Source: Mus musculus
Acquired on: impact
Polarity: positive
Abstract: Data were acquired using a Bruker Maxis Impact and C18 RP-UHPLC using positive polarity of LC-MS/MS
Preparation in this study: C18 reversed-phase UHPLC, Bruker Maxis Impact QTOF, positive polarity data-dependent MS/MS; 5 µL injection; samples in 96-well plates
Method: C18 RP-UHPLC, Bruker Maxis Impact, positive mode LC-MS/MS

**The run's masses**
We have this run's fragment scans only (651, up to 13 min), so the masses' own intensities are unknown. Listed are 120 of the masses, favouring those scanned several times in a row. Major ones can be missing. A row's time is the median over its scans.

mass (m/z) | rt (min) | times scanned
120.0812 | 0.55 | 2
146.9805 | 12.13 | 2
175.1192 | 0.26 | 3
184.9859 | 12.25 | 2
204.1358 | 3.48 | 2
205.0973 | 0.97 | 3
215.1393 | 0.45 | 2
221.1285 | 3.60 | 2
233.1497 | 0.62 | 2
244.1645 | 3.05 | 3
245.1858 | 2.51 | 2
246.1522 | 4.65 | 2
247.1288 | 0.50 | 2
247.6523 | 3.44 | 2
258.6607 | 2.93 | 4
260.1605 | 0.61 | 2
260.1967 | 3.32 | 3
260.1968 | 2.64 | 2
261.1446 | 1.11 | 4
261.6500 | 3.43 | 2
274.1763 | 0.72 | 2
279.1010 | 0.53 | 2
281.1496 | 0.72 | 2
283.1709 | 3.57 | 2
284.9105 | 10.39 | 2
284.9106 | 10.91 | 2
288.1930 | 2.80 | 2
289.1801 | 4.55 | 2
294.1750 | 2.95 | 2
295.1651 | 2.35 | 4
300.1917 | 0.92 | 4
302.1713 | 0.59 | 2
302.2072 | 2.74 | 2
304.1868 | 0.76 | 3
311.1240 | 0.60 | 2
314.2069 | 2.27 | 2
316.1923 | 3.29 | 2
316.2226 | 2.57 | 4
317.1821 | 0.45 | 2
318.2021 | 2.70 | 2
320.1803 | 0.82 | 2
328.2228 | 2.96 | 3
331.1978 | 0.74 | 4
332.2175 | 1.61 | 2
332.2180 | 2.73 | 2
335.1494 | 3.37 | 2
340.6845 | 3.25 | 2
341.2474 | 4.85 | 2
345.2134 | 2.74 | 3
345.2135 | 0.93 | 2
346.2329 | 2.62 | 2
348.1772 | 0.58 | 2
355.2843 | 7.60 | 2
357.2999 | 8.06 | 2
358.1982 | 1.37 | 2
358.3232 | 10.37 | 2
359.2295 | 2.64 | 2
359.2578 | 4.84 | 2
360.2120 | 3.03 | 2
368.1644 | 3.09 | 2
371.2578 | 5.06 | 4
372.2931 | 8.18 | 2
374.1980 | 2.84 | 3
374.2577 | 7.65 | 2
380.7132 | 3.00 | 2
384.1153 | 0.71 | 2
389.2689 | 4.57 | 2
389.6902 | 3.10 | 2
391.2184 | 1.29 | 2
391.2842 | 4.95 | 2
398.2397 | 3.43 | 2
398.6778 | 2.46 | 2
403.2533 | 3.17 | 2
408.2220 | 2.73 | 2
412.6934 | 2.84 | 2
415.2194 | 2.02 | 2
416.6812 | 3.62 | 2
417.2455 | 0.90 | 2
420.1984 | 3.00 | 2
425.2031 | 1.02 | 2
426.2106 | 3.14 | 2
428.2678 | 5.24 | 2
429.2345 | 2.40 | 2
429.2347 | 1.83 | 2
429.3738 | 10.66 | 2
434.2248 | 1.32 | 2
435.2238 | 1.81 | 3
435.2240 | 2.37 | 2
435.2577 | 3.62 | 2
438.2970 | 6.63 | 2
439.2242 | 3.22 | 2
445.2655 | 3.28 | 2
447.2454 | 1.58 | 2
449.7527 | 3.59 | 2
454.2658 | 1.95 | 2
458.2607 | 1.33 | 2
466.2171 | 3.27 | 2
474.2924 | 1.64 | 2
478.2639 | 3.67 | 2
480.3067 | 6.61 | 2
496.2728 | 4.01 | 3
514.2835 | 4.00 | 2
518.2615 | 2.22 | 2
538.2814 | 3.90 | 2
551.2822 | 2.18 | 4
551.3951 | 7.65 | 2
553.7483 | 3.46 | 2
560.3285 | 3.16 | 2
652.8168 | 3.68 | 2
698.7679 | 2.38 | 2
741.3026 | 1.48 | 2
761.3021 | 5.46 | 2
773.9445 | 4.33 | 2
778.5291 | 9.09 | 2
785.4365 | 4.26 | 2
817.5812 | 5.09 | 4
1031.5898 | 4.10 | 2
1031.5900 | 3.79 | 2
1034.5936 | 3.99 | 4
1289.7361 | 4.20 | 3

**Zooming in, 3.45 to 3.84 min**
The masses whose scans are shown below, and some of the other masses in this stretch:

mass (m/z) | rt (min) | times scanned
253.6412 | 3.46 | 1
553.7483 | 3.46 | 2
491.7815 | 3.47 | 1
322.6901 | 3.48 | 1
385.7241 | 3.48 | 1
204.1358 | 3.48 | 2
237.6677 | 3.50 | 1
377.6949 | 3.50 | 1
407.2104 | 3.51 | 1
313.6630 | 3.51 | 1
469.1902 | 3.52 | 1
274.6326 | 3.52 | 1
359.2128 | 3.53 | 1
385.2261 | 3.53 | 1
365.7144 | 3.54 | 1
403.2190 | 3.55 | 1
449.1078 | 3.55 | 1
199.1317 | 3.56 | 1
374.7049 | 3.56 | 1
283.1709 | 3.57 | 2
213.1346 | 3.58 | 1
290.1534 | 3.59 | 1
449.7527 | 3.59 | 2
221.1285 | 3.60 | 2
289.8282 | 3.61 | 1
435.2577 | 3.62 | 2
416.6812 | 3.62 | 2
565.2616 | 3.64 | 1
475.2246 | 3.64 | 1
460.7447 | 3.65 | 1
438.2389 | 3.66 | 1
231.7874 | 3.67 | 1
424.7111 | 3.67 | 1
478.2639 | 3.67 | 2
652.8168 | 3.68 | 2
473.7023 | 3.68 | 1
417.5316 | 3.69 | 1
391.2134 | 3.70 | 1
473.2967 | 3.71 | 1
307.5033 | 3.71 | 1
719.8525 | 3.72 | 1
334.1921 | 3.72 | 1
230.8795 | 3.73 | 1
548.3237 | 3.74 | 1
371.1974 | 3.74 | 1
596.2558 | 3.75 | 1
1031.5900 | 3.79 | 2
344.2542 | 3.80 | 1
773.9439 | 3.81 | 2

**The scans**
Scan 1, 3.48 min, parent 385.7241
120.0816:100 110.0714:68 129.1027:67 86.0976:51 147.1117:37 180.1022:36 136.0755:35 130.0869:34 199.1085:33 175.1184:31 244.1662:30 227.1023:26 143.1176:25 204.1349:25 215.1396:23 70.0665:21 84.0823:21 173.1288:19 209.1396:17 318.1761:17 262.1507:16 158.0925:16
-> Low-mass fragments fit 173.1288 C8H17N2O2+, 158.0925 C6H12N3O2+, 130.0869 C6H12NO2+, 110.0714 C5H8N3+. Commonly read as 110.0714 (histidine immonium), though other structures fit.

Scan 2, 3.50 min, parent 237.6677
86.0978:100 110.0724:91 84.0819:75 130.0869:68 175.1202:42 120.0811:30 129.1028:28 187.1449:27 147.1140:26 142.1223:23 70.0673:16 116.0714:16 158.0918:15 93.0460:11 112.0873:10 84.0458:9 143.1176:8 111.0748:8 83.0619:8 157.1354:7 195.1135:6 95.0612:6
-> Unassigned.

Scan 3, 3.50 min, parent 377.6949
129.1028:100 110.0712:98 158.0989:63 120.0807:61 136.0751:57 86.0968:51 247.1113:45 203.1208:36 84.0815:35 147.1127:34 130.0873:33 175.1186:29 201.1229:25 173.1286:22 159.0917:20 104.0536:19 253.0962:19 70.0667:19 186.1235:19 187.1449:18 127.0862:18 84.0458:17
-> Low-mass fragments fit 173.1286 C8H17N2O2+, 159.0917 C10H11N2+, 147.1127 C6H15N2O2+, 110.0712 C5H8N3+, 86.0968 C5H12N+, 84.0815 C5H10N+. Commonly read as 159.0917 (tryptophan immonium), 110.0712 (histidine immonium), 86.0968 (leucine or isoleucine immonium), though other structures fit.

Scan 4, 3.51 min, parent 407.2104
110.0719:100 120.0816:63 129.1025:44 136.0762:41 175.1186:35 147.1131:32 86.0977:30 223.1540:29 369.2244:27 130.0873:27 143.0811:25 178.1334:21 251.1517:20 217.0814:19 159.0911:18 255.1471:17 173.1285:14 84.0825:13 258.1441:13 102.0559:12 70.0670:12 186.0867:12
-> Low-mass fragments fit 173.1285 C8H17N2O2+, 159.0911 C10H11N2+, 147.1131 C6H15N2O2+, 143.0811 C6H11N2O2+, 136.0762 C8H10NO+. Commonly read as 159.0911 (tryptophan immonium), 136.0762 (tyrosine immonium), though other structures fit.

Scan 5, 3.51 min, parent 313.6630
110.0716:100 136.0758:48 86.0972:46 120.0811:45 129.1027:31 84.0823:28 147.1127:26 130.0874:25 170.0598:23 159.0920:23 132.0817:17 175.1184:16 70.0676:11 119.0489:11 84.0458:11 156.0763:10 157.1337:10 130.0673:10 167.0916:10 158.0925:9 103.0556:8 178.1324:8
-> Low-mass fragments fit 86.0972 C5H12N+. Commonly read as 86.0972 (leucine or isoleucine immonium), though other structures fit.

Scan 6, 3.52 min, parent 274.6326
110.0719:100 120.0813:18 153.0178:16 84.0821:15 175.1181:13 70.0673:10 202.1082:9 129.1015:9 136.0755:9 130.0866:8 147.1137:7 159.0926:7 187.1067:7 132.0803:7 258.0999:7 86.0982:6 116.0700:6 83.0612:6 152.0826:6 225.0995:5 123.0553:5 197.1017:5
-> Unassigned.

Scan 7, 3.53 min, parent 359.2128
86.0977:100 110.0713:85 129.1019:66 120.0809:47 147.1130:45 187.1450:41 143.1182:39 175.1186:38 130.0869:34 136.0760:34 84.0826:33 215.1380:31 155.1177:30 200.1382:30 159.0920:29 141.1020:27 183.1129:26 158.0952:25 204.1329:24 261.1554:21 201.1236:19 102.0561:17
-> Low-mass fragments fit 159.0920 C10H11N2+, 147.1130 C6H15N2O2+, 143.1182 C7H15N2O+, 136.0760 C8H10NO+, 130.0869 C6H12NO2+, 110.0713 C5H8N3+. Commonly read as 159.0920 (tryptophan immonium), 136.0760 (tyrosine immonium), 110.0713 (histidine immonium), though other structures fit.

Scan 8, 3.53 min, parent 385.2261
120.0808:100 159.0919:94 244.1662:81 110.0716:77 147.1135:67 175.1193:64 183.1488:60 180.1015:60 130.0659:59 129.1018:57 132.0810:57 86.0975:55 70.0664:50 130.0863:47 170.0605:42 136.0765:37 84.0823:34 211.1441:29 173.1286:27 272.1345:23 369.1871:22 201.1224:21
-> Low-mass fragments fit 173.1286 C8H17N2O2+, 159.0919 C10H11N2+, 136.0765 C8H10NO+, 132.0810 C9H10N+, 130.0863 C6H12NO2+, 130.0659 C9H8N+. Commonly read as 159.0919 (tryptophan immonium), 136.0765 (tyrosine immonium), 130.0659 (indole methylene), though other structures fit. Formula candidates: C18H33N4O3S+, score 0.09.

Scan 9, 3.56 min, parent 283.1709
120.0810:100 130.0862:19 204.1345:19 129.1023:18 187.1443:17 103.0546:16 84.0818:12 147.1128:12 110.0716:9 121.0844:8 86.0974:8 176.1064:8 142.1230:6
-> Low-mass fragments fit 103.0546 C8H7+.

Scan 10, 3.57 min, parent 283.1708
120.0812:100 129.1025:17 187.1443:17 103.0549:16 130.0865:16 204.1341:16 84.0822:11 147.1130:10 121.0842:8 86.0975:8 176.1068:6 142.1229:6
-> Low-mass fragments fit 103.0549 C8H7+.

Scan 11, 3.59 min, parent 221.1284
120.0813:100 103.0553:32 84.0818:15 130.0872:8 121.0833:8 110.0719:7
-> Ion C12H17N2O2+, likely [M+H]+ of C12H16N2O2; structure open. Likely class: Carboxylic acids and derivatives.
Peak formulas, by exact mass:
  84.0818 C5H10N+
  103.0553 C8H7+
  130.0872 C6H12NO2+

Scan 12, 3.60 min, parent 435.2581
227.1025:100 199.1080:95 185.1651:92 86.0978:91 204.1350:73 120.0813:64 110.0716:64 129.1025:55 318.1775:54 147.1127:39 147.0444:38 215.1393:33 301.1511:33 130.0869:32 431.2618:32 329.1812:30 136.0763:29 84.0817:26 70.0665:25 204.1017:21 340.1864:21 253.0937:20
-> Tentative composition C22H35N4O5+. A better scan would help confirm this.
Peak formulas, by exact mass:
  84.0817 C5H10N+
  110.0716 C5H8N3+
  130.0869 C6H12NO2+
  136.0763 C8H10NO+
  147.0444 C9H7O2+
  147.1127 C6H15N2O2+
  185.1651 C10H21N2O+
  199.1080 C9H15N2O3+
  204.1017 C12H14NO2+
  204.1350 C8H18N3O3+
  215.1393 C10H19N2O3+
  227.1025 C10H15N2O4+
  253.0937 C10H13N4O4+
  301.1511 C12H21N4O5+
  329.1812 C14H25N4O5+
  340.1864 C16H26N3O5+

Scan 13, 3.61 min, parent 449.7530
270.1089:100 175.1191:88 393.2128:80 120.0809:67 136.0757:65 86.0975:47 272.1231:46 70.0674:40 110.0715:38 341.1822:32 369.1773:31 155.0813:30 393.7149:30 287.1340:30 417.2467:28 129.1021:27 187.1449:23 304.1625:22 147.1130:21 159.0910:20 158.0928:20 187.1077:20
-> Low-mass fragments fit 147.1130 C6H15N2O2+, 136.0757 C8H10NO+, 110.0715 C5H8N3+. Commonly read as 136.0757 (tyrosine immonium), 110.0715 (histidine immonium), though other structures fit.

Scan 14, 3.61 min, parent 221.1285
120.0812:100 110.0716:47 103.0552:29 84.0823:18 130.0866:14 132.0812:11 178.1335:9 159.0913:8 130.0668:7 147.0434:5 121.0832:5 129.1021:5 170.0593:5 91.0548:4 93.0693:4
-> Ion C12H17N2O2+, likely [M+H]+ of C12H16N2O2; structure open.
Peak formulas, by exact mass:
  91.0548 C7H7+
  93.0693 C7H9+
  103.0552 C8H7+
  130.0866 C6H12NO2+
  132.0812 C9H10N+
  147.0434 C9H7O2+
  159.0913 C10H11N2+

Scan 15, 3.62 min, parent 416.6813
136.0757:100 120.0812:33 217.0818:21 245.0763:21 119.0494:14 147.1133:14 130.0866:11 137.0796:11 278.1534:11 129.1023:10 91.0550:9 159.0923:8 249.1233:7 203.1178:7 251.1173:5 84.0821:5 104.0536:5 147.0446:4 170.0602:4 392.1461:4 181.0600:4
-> Low-mass fragments fit 159.0923 C10H11N2+, 147.1133 C6H15N2O2+, 136.0757 C8H10NO+, 130.0866 C6H12NO2+, 91.0550 C7H7+. Commonly read as 136.0757 (tyrosine immonium), though other structures fit.

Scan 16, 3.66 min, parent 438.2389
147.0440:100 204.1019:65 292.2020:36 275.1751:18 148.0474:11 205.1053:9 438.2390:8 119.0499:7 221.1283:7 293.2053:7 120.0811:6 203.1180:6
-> Putatively Dicoumaroyl Spermidine (C25H31N3O4, [M+H]+): O=C(C=Cc1ccc(O)cc1)NCCCCNCCCNC(=O)C=Cc1ccc(O)cc1.
Peak formulas, by exact mass:
  119.0499 C8H7O+ from *C=Cc1ccc(O)cc1
  147.0440 C9H7O2+ coumaroyl acylium
  203.1180 C12H15N2O+
  204.1019 C12H14NO2+ from *CCCNC(=O)C=Cc1ccc(O)cc1
  221.1283 C12H17N2O2+ from *NCCCNC(=O)C=Cc1ccc(O)cc1
  275.1751 C16H23N2O2+
  292.2020 C16H26N3O2+
  438.2390 C25H32N3O4+ (precursor)

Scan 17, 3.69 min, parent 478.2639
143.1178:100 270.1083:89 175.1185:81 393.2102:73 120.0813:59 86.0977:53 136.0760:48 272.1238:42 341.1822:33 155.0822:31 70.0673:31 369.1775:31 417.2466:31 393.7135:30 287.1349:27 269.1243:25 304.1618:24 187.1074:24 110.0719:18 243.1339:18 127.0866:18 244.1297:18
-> Low-mass fragments fit 136.0760 C8H10NO+, 127.0866 C6H11N2O+. Commonly read as 136.0760 (tyrosine immonium), though other structures fit.

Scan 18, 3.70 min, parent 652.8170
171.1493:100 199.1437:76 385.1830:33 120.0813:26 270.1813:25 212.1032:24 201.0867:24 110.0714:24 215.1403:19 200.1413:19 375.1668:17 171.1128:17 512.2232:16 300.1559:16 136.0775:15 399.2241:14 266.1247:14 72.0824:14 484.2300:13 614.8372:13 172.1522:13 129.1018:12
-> Low-mass fragments fit 171.1493 C9H19N2O+, 110.0714 C5H8N3+. Commonly read as 110.0714 (histidine immonium), though other structures fit.

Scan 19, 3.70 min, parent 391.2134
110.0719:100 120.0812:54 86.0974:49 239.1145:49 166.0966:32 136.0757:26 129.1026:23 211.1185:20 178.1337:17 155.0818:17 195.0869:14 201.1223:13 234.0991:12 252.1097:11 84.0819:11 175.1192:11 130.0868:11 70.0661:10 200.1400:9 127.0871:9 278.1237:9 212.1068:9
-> Low-mass fragments fit 155.0818 C7H11N2O2+, 136.0757 C8H10NO+, 130.0868 C6H12NO2+, 127.0871 C6H11N2O+. Commonly read as 136.0757 (tyrosine immonium), though other structures fit.

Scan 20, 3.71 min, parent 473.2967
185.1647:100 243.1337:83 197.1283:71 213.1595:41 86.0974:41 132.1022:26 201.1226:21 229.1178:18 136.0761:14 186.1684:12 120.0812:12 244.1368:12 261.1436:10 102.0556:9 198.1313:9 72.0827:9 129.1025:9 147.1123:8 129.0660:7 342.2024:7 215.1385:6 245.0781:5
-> Ion C22H41N4O7+, likely [M+H]+ of C22H40N4O7; structure open.
Peak formulas, by exact mass:
  86.0974 C5H12N+
  102.0556 C4H8NO2+
  129.0660 C5H9N2O2+
  132.1022 C6H14NO2+
  136.0761 C8H10NO+
  147.1123 C6H15N2O2+
  185.1647 C10H21N2O+
  197.1283 C10H17N2O2+
  201.1226 C9H17N2O3+
  213.1595 C11H21N2O2+
  215.1385 C10H19N2O3+
  229.1178 C10H17N2O4+
  243.1337 C11H19N2O4+
  245.0781 C9H13N2O6+
  261.1436 C11H21N2O5+
  342.2024 C16H28N3O5+

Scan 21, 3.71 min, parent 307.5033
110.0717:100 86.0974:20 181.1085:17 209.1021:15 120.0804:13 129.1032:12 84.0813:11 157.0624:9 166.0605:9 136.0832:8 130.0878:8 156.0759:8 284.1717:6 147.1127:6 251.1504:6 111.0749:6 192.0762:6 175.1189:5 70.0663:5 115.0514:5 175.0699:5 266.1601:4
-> Low-mass fragments fit 84.0813 C5H10N+.

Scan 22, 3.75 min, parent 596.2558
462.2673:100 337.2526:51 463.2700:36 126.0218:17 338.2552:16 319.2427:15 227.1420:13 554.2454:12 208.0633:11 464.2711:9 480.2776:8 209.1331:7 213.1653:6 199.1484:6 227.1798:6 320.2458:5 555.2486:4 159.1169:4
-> Composition C26H46NO10S2+; not identified further.

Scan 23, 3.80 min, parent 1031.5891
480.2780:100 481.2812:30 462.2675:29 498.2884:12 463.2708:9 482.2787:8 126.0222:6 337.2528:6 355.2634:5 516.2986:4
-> Composition C52H91N2O14S2+; not identified further.
Peak formulas, by exact mass:
  126.0222 C2H8NO3S+
  355.2634 C24H35O2+
  462.2675 C26H40NO4S+
  482.2787 C22H44NO8S+

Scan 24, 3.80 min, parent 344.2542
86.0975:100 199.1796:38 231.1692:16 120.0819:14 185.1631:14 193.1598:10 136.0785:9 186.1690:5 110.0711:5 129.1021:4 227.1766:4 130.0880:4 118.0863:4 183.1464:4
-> Tentative composition C17H34N3O4+. This spectrum alone may not be enough to confirm it.

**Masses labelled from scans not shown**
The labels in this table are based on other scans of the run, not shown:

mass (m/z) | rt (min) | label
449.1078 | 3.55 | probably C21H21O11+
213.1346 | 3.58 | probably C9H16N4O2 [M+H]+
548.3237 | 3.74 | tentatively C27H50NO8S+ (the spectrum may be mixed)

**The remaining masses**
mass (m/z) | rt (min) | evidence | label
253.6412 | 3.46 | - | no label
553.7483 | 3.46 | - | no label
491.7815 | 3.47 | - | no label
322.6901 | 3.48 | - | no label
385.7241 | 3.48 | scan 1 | no label
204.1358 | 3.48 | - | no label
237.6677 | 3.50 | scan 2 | no label
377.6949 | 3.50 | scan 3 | no label
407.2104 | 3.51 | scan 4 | no label
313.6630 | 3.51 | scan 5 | no label
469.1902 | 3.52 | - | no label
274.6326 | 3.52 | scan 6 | no label
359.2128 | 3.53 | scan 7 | no label
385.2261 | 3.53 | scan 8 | no label
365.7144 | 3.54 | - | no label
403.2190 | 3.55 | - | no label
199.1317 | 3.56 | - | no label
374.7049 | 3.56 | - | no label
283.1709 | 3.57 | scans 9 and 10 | no label
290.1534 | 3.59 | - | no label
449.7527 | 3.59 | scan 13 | no label
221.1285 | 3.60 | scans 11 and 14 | probably C12H16N2O2 [M+H]+
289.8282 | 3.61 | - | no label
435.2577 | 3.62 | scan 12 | tentatively C22H35N4O5+
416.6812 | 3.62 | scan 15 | no label
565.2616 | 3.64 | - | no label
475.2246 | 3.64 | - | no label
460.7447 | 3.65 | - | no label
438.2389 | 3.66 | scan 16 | putatively Dicoumaroyl Spermidine, C25H31N3O4 [M+H]+
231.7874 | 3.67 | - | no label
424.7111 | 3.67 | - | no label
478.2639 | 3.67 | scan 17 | no label
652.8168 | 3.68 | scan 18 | no label
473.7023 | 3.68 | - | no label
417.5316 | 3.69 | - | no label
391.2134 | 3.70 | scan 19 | no label
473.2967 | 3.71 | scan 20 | probably C22H40N4O7 [M+H]+
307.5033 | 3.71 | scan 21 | no label
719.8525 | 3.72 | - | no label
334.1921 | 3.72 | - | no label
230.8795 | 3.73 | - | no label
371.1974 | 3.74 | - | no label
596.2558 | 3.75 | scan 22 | probably C26H46NO10S2+
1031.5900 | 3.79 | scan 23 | C52H91N2O14S2+
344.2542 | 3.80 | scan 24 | tentatively C17H34N3O4+
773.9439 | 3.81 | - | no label